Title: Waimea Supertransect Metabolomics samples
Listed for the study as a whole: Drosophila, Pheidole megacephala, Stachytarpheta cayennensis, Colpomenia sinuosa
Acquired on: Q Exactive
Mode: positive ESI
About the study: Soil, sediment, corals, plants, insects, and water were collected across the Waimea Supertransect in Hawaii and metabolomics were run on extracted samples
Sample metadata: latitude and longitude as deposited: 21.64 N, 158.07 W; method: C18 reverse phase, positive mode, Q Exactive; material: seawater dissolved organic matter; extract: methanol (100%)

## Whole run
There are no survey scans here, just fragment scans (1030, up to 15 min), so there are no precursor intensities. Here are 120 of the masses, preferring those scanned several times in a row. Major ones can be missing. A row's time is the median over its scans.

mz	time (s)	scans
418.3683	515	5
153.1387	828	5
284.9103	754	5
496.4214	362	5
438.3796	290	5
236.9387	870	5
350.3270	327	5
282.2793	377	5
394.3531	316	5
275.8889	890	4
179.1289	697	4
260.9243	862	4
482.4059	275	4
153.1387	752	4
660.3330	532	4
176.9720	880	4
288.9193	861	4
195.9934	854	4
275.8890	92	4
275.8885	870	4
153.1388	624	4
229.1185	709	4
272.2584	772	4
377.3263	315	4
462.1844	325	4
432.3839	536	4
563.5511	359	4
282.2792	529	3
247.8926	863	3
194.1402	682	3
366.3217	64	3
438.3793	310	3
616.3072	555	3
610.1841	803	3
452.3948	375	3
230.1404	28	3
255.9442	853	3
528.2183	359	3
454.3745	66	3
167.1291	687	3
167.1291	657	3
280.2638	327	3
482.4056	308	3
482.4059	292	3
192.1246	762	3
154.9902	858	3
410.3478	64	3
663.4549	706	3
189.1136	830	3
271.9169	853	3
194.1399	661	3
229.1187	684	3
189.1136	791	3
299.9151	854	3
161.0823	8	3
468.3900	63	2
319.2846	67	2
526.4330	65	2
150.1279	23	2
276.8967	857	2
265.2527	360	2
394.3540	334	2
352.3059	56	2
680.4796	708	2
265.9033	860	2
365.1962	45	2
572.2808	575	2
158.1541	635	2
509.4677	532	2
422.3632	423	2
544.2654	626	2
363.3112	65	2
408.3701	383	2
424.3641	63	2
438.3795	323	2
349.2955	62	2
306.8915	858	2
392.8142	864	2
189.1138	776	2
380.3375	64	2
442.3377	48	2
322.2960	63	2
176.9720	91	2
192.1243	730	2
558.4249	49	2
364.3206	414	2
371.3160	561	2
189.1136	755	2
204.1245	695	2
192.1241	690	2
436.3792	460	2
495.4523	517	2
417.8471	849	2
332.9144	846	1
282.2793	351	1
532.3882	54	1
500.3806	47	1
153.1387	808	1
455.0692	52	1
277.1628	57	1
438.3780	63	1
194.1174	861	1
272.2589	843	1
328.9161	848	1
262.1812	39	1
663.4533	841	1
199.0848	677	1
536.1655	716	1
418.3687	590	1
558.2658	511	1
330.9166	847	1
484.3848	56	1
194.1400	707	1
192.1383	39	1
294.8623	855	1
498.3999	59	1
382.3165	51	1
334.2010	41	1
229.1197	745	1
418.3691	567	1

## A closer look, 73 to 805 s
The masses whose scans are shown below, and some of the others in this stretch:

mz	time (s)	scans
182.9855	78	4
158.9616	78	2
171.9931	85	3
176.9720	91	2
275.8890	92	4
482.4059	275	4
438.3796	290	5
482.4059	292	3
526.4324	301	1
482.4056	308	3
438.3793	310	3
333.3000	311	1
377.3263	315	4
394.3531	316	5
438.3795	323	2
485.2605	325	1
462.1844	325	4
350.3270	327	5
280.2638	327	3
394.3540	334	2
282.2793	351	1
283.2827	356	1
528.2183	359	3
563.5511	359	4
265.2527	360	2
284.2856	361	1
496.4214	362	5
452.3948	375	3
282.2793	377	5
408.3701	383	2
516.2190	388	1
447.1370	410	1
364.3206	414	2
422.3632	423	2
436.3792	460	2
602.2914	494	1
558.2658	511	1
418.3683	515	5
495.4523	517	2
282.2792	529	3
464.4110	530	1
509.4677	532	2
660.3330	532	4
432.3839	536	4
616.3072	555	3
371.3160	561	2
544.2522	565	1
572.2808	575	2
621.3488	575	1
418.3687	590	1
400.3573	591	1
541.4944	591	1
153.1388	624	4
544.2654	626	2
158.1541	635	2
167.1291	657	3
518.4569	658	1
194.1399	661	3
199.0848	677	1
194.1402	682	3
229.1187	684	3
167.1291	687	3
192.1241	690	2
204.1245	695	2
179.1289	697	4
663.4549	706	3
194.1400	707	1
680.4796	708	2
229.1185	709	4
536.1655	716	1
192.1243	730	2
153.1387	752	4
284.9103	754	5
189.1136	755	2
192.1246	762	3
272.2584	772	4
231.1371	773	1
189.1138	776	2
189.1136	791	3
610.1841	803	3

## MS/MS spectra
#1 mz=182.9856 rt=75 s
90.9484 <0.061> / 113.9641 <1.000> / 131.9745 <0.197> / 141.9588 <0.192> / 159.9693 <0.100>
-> Likely inorganic or metal-containing ion.

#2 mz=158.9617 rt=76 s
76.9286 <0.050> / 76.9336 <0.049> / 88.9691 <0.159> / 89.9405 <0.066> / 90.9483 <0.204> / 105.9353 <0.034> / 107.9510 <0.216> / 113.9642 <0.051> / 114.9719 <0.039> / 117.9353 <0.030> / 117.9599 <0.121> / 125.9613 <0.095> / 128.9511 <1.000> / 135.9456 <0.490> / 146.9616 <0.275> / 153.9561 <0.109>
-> Likely salt cluster ion.

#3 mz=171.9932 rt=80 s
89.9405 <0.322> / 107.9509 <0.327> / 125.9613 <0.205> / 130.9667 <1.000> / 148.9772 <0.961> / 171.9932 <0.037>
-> Likely inorganic or metal-containing ion.

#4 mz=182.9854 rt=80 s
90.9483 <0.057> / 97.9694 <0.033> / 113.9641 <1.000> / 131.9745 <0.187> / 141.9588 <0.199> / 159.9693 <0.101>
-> Likely inorganic or metal-containing ion.

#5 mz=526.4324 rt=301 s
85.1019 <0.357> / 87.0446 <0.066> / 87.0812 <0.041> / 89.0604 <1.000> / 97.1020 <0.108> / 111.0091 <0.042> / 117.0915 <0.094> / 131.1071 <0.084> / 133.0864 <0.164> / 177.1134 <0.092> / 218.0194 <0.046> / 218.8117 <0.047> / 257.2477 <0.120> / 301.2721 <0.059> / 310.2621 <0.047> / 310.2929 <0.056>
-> C27H60NO8+; most likely C27H56O8 as [M+NH4]+. No structure assigned. Class: Organooxygen compounds.
Fragment ions: 85.1019: C6H13+; 87.0446: C4H7O2+; 87.0812: C5H11O+; 97.1020: C7H13+; 111.0091: C5H3O3+; 117.0915: C6H13O2+; 131.1071: C7H15O2+; 257.2477: C16H33O2+

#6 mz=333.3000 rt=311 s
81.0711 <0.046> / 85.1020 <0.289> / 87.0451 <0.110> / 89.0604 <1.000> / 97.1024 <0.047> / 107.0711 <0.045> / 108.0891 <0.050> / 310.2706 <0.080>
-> [M+H]+ of C19H40O4; a weak lead is 2-[2-(2-tridecoxyethoxy)ethoxy]ethanol, CCCCCCCCCCCCCOCCOCCOCCO or something close to it. Class: Organooxygen compounds.
Fragment ions: 81.0711: C6H9+; 85.1020: C6H13+; 87.0451: C4H7O2+; 97.1024: C7H13+; 107.0711: C4H11O3+

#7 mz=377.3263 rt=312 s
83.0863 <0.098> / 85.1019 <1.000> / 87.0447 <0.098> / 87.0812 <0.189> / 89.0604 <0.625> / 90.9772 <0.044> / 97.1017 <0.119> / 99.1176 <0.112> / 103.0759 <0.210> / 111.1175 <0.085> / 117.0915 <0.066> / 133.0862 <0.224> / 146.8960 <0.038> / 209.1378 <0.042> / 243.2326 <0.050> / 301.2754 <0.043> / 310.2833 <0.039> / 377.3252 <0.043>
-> The ion is C21H45O5+. Class: Organooxygen compounds.
Fragment ions: 83.0863: C6H11+; 85.1019: C6H13+; 87.0447: C4H7O2+; 87.0812: C5H11O+; 97.1017: C7H13+; 99.1176: C7H15+; 103.0759: C5H11O2+; 111.1175: C8H15+; 117.0915: C6H13O2+; 243.2326: C15H31O2+; 301.2754: C18H37O3+ (loss of C3H8O2); 377.3252: C21H45O5+ (precursor)

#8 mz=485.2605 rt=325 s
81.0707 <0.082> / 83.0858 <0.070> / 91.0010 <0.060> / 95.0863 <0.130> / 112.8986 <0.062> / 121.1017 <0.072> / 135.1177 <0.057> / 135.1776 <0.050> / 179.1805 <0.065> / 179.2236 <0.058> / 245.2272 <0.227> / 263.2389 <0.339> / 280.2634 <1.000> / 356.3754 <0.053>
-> Small ions: 135.1177 C10H15+, 121.1017 C9H13+, 95.0863 C7H11+, 83.0858 C6H11+, 81.0707 C6H9+. Tentative formulas, best first: C22H37N4O8+, score 0.17.

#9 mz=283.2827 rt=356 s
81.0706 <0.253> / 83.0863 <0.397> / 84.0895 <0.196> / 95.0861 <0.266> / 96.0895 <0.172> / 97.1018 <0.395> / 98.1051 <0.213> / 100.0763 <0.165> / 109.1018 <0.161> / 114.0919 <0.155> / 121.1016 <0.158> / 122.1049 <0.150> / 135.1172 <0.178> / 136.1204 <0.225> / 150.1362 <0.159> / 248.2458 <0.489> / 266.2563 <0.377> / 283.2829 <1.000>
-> The ion is C18H36NO+. Class: Fatty Acyls. What was isolated is the M+1 isotope of that ion.

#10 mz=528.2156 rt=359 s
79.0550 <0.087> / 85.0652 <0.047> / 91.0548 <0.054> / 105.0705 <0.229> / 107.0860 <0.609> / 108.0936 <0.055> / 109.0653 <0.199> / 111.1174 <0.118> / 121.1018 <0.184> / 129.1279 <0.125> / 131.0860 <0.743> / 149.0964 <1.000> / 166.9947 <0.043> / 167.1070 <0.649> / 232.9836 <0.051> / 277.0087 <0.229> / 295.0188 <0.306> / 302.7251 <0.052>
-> Small ions: 131.0860 C10H11+, 129.1279 C8H17O+, 121.1018 C9H13+, 111.1174 C8H15+, 109.0653 C7H9O+, 107.0860 C8H11+, 105.0705 C8H9+, 91.0548 C7H7+, 79.0550 C6H7+.

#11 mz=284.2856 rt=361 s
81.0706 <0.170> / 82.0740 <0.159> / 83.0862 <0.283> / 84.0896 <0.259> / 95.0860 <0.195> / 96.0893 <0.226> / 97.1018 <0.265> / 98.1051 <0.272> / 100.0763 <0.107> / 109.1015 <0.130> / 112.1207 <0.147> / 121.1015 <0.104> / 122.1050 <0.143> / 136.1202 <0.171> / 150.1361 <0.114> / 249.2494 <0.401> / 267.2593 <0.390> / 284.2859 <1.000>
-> Losses from the precursor: NH3 to 267.2593, H2O + NH3 to 249.2494. Small ions: 83.0862 C6H11+, 81.0706 C6H9+.

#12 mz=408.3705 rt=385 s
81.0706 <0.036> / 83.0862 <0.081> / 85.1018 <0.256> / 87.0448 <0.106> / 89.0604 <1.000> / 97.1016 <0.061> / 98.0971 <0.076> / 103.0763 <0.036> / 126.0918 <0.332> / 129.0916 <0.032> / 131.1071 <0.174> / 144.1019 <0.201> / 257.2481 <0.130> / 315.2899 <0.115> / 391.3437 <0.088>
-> The ion is C22H50NO5+. Class: Organooxygen compounds.
Fragment ions: 83.0862: C6H11+; 85.1018: C6H13+; 87.0448: C4H7O2+; 97.1016: C7H13+; 131.1071: C7H15O2+; 315.2899: C19H39O3+; 391.3437: C22H47O5+ (loss of NH3)

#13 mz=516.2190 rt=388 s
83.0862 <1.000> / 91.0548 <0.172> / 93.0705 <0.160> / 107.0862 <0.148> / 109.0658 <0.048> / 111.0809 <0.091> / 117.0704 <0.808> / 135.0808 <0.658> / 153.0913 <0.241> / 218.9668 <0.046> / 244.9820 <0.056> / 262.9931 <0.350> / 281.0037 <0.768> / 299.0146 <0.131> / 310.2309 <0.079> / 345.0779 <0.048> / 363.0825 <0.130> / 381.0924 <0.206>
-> Small ions: 117.0704 C9H9+, 111.0809 C7H11O+, 107.0862 C8H11+, 93.0705 C7H9+, 91.0548 C7H7+, 83.0862 C6H11+.

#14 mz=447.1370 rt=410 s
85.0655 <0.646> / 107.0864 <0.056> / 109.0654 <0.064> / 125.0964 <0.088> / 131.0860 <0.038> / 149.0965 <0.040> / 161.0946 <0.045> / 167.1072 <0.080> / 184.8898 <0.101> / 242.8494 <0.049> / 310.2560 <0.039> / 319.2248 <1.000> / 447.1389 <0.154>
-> Small ions: 109.0654 C7H9O+, 107.0864 C8H11+, 85.0655 C5H9O+.

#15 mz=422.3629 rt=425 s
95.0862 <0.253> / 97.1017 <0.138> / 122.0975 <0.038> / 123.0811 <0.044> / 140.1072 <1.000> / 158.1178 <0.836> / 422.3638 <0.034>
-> Level 3: related to FA 18:1 amide of gamma-aminobutyric acid, with +C4H6 (+54.0470 Da). So [M+H]+ of C26H47NO3. The link is tentative.
Fragment ions: 95.0862: C7H11+; 97.1017: C7H13+; 140.1072: C8H14NO+; 158.1178: C8H16NO2+; 422.3638: C26H48NO3+ (precursor)

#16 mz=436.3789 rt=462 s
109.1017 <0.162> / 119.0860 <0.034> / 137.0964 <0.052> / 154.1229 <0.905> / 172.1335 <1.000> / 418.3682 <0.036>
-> C27H50NO3+; most likely C27H49NO3 as [M+H]+. No structure assigned.
Fragment ions: 109.1017: C8H13+; 137.0964: C9H13O+; 154.1229: C9H16NO+; 172.1335: C9H18NO2+

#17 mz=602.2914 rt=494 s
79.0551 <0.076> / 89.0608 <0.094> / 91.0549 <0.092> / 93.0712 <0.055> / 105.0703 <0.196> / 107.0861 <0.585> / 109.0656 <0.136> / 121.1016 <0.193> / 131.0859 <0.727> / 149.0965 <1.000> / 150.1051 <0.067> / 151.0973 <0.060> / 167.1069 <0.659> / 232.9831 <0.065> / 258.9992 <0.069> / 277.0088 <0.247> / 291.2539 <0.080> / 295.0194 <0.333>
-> Small ions: 151.0973 C6H15O4+, 131.0859 C10H11+, 121.1016 C9H13+, 109.0656 C7H9O+, 107.0861 C8H11+, 105.0703 C8H9+, 91.0549 C7H7+, 89.0608 C4H9O2+, 79.0551 C6H7+. Tentative formulas, best first: C29H49NO8PS+, score 0.09.

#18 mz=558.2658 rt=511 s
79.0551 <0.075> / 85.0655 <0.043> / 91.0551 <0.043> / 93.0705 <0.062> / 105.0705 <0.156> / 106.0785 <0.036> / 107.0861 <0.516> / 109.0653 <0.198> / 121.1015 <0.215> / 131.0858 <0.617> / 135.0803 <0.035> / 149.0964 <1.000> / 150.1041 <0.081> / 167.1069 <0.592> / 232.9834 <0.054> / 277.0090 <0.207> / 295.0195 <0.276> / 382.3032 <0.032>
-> Small ions: 131.0858 C10H11+, 121.1015 C9H13+, 109.0653 C7H9O+, 107.0861 C8H11+, 105.0705 C8H9+, 93.0705 C7H9+, 79.0551 C6H7+.

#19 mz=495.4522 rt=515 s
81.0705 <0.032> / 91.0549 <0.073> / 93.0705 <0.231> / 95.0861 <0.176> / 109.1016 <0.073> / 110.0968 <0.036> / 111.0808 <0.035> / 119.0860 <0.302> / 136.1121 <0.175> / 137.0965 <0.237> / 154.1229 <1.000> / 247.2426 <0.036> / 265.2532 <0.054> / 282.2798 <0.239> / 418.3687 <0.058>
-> Tentative formulas, best first: C30H59N2O3+, score 0.79. The first would be C30H58N2O3 as [M+H]+. Under C30H59N2O3+: fragment formulas: 418.3687 C27H48NO2+, 282.2798 C18H36NO+, 265.2532 C18H33O+, 154.1229 C9H16NO+, 137.0965 C9H13O+, 136.1121 C9H14N+, 119.0860 C9H11+, 109.1016 C8H13+, 95.0861 C7H11+, 93.0705 C7H9+, 91.0549 C7H7+.

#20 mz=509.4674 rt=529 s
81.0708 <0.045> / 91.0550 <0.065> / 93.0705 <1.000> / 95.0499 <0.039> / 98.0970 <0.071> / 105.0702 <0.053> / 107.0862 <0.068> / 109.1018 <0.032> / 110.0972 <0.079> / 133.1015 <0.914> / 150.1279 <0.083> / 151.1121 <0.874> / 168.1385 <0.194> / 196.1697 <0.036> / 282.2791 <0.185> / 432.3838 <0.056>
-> Tentative formulas, best first: C31H61N2O3+, score 0.71. The first would be C31H60N2O3 as [M+H]+. Under C31H61N2O3+: assigned ions: 432.3838 C28H50NO2+, 168.1385 C10H18NO+, 151.1121 C10H15O+, 150.1279 C10H16N+, 133.1015 C10H13+, 110.0972 C7H12N+, 107.0862 C8H11+, 105.0702 C8H9+, 98.0970 C6H12N+, 93.0705 C7H9+, 91.0550 C7H7+, 81.0708 C6H9+.

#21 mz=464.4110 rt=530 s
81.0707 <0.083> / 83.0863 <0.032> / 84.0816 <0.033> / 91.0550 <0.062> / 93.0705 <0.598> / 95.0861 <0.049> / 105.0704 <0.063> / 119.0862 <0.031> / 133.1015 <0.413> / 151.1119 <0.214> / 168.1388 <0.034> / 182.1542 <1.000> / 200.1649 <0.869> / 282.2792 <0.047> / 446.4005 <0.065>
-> The ion is C29H54NO3+.
Fragment ions: 81.0707: C6H9+; 91.0550: C7H7+; 93.0705: C7H9+; 95.0861: C7H11+; 105.0704: C8H9+; 133.1015: C10H13+; 151.1119: C10H15O+; 182.1542: C11H20NO+; 200.1649: C11H22NO2+; 282.2792: C18H36NO+; 446.4005: C29H52NO2+ (loss of H2O)

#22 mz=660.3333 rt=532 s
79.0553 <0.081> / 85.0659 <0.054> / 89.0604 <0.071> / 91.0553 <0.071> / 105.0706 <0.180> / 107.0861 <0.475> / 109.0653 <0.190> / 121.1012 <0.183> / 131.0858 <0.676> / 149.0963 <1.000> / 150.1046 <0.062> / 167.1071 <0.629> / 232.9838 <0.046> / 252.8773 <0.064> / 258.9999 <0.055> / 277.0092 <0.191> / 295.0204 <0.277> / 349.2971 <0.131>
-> Small ions: 131.0858 C10H11+, 121.1012 C9H13+, 109.0653 C7H9O+, 107.0861 C8H11+, 105.0706 C8H9+, 91.0553 C7H7+, 89.0604 C4H9O2+, 85.0659 C5H9O+, 79.0553 C6H7+. Tentative formulas, best first: C26H56NNaO14P+, score 0.09.

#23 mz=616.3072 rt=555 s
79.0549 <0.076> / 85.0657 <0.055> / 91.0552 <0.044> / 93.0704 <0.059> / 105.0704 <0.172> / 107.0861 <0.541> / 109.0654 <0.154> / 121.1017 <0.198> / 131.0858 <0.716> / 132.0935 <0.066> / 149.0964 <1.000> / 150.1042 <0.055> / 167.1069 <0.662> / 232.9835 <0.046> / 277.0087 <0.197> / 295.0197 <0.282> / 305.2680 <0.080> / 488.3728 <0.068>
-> Small ions: 131.0858 C10H11+, 121.1017 C9H13+, 109.0654 C7H9O+, 107.0861 C8H11+, 105.0704 C8H9+, 93.0704 C7H9+, 85.0657 C5H9O+, 79.0549 C6H7+.

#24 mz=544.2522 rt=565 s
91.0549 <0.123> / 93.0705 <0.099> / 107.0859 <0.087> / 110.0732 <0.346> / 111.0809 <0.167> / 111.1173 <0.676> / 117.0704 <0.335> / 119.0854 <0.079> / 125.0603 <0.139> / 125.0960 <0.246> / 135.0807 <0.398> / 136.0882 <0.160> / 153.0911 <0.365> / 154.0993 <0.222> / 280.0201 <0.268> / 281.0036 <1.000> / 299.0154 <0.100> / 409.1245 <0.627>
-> Small ions: 125.0603 C7H9O2+, 119.0854 C9H11+, 117.0704 C9H9+, 111.1173 C8H15+, 111.0809 C7H11O+, 107.0859 C8H11+, 93.0705 C7H9+, 91.0549 C7H7+. Tentative formulas, best first: C22H43NO12P+, score 0.22.

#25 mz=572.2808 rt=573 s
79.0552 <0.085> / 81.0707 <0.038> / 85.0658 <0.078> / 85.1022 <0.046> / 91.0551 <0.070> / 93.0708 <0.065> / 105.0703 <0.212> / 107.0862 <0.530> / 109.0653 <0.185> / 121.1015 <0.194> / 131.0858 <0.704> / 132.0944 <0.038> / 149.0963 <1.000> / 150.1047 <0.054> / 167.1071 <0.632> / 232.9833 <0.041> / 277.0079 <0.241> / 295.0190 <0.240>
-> Small ions: 131.0858 C10H11+, 121.1015 C9H13+, 109.0653 C7H9O+, 107.0862 C8H11+, 105.0703 C8H9+, 93.0708 C7H9+, 91.0551 C7H7+, 85.0658 C5H9O+, 79.0552 C6H7+. Tentative formulas, best first: C22H48NNaO12P+, score 0.08.

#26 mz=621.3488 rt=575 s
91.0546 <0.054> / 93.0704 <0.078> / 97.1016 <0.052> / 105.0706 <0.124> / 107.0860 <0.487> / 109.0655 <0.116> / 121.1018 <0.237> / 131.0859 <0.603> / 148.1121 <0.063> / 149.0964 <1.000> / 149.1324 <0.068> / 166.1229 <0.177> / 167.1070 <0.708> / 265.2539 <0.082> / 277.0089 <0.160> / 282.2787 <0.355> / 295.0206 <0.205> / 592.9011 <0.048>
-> Small ions: 148.1121 C10H14N+, 131.0859 C10H11+, 121.1018 C9H13+, 109.0655 C7H9O+, 107.0860 C8H11+, 105.0706 C8H9+, 97.1016 C7H13+, 93.0704 C7H9+, 91.0546 C7H7+.

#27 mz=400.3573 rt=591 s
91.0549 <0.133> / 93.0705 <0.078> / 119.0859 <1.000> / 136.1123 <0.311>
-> The ion is C27H46NO+.
Fragment ions: 91.0549: C7H7+; 93.0705: C7H9+; 119.0859: C9H11+; 136.1123: C9H14N+

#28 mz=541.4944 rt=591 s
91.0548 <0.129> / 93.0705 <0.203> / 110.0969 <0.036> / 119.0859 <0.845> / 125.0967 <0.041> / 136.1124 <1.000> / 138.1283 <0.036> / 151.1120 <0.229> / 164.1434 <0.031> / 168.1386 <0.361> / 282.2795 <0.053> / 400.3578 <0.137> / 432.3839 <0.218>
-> Tentative formulas, best first: C32H65N2O4+, score 0.68. Under C32H65N2O4+: fragment formulas: 282.2795 C18H36NO+, 168.1386 C10H18NO+, 151.1120 C10H15O+, 136.1124 C9H14N+, 125.0967 C8H13O+, 119.0859 C9H11+, 93.0705 C7H9+, 91.0548 C7H7+.

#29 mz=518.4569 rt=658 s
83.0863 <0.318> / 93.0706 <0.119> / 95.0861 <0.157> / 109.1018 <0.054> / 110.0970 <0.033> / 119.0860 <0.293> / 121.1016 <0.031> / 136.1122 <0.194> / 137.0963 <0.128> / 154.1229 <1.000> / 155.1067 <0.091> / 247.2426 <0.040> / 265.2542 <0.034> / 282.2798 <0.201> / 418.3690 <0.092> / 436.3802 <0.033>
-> The ion is C33H60NO3+.
Fragment ions: 83.0863: C6H11+; 93.0706: C7H9+; 95.0861: C7H11+; 109.1018: C8H13+; 119.0860: C9H11+; 136.1122: C9H14N+; 137.0963: C9H13O+; 154.1229: C9H16NO+; 155.1067: C9H15O2+; 282.2798: C18H36NO+; 418.3690: C27H48NO2+

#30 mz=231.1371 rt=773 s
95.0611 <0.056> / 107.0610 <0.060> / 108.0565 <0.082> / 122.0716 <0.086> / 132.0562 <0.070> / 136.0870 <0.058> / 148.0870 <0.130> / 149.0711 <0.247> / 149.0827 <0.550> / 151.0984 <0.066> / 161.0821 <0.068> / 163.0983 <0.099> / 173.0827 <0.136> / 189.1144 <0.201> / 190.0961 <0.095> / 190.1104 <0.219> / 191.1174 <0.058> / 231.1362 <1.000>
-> Small ions: 151.0984 C7H11N4+, 149.0827 C7H9N4+, 148.0870 C8H10N3+, 136.0870 C7H10N3+, 132.0562 C7H6N3+, 122.0716 C6H8N3+, 95.0611 C5H7N2+.

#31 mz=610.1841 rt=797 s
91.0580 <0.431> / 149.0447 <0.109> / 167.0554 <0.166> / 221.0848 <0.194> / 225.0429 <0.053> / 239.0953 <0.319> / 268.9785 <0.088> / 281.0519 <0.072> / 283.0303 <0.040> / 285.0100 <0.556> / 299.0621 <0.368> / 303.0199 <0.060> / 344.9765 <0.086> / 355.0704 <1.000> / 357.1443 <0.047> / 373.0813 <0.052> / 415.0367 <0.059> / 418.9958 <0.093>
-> Likely siloxane background ion.

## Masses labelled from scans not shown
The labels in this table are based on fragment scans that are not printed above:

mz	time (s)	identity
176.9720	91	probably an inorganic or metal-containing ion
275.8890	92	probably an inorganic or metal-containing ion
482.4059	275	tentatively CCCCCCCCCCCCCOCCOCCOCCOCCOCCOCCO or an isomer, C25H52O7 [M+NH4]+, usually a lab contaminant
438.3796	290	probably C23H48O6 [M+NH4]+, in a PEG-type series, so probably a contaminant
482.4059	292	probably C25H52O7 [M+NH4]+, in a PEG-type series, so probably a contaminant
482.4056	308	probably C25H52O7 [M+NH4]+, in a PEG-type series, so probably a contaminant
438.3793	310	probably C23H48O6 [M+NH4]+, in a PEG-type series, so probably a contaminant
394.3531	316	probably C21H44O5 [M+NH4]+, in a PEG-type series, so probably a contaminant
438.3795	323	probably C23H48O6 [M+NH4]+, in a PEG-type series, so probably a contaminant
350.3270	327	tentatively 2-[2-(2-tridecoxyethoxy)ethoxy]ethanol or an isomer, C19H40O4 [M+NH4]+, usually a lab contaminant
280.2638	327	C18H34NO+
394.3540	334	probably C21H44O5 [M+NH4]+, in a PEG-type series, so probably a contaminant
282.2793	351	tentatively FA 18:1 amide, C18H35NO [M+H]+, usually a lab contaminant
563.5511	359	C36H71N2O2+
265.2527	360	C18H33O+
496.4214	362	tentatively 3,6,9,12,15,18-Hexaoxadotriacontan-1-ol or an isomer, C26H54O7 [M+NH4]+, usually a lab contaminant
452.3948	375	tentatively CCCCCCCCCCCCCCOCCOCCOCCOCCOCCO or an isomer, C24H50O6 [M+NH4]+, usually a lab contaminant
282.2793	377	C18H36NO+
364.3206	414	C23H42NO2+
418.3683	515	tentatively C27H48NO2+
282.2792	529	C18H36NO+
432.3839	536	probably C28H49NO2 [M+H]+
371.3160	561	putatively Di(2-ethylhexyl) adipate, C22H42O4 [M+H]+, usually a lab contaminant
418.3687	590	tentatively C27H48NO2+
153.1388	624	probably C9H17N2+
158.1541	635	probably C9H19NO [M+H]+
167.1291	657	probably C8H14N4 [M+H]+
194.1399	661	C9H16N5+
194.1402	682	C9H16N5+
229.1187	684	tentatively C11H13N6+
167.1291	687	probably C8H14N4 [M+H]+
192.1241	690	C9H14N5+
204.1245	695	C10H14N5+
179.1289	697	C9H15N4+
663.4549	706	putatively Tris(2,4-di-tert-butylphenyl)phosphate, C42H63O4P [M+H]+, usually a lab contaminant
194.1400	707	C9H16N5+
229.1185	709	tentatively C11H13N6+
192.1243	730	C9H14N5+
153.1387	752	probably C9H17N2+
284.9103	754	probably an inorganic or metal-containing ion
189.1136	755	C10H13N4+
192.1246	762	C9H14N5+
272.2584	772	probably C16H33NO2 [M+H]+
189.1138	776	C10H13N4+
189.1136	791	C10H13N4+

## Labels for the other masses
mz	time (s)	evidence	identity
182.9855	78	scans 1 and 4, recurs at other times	probably an inorganic or metal-containing ion (perhaps background, or a peak's tail)
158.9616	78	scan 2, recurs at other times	probably a salt cluster ion (perhaps background, or a peak's tail)
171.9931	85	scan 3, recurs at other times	probably an inorganic or metal-containing ion (perhaps background, or a peak's tail)
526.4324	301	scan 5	probably C27H56O8 [M+NH4]+, in a PEG-type series, so probably a contaminant
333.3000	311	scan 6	tentatively 2-[2-(2-tridecoxyethoxy)ethoxy]ethanol or an isomer, C19H40O4 [M+H]+, usually a lab contaminant
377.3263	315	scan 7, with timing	probably [M+H]+ of the molecule that gives 394.3531 (C21H44O5), in a PEG-type series, so probably a contaminant
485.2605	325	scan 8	unknown
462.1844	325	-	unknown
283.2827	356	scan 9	perhaps an isotope peak of C18H36NO+
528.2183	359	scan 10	unknown
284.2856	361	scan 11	unknown
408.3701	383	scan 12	C22H50NO5+
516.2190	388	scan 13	unknown
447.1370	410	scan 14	unknown
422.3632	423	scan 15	probably C26H47NO3 [M+H]+
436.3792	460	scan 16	probably C27H49NO3 [M+H]+
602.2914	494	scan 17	unknown
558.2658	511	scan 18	unknown
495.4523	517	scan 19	unknown
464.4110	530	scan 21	C29H54NO3+
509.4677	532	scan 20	unknown
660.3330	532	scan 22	unknown
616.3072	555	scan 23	unknown
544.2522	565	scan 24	unknown
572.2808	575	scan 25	unknown
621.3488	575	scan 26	unknown
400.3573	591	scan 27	C27H46NO+
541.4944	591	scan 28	unknown
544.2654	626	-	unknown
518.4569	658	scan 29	C33H60NO3+
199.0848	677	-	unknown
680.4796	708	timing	probably [M+NH4]+ of the molecule that gives 663.4549 (putatively Tris(2,4-di-tert-butylphenyl)phosphate), usually a lab contaminant
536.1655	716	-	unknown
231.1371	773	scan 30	unknown
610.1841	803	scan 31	probably a siloxane background ion

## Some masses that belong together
- At 316 s, 2 masses probably come from one molecule, C21H44O5, in a PEG-type series, so probably a contaminant: 394.3531 [M+NH4]+ and 377.3263 [M+H]+.
- At 706 s, 2 masses probably come from one molecule, putatively Tris(2,4-di-tert-butylphenyl)phosphate (C42H63O4P), usually a lab contaminant: 663.4549 [M+H]+ and 680.4796 [M+NH4]+.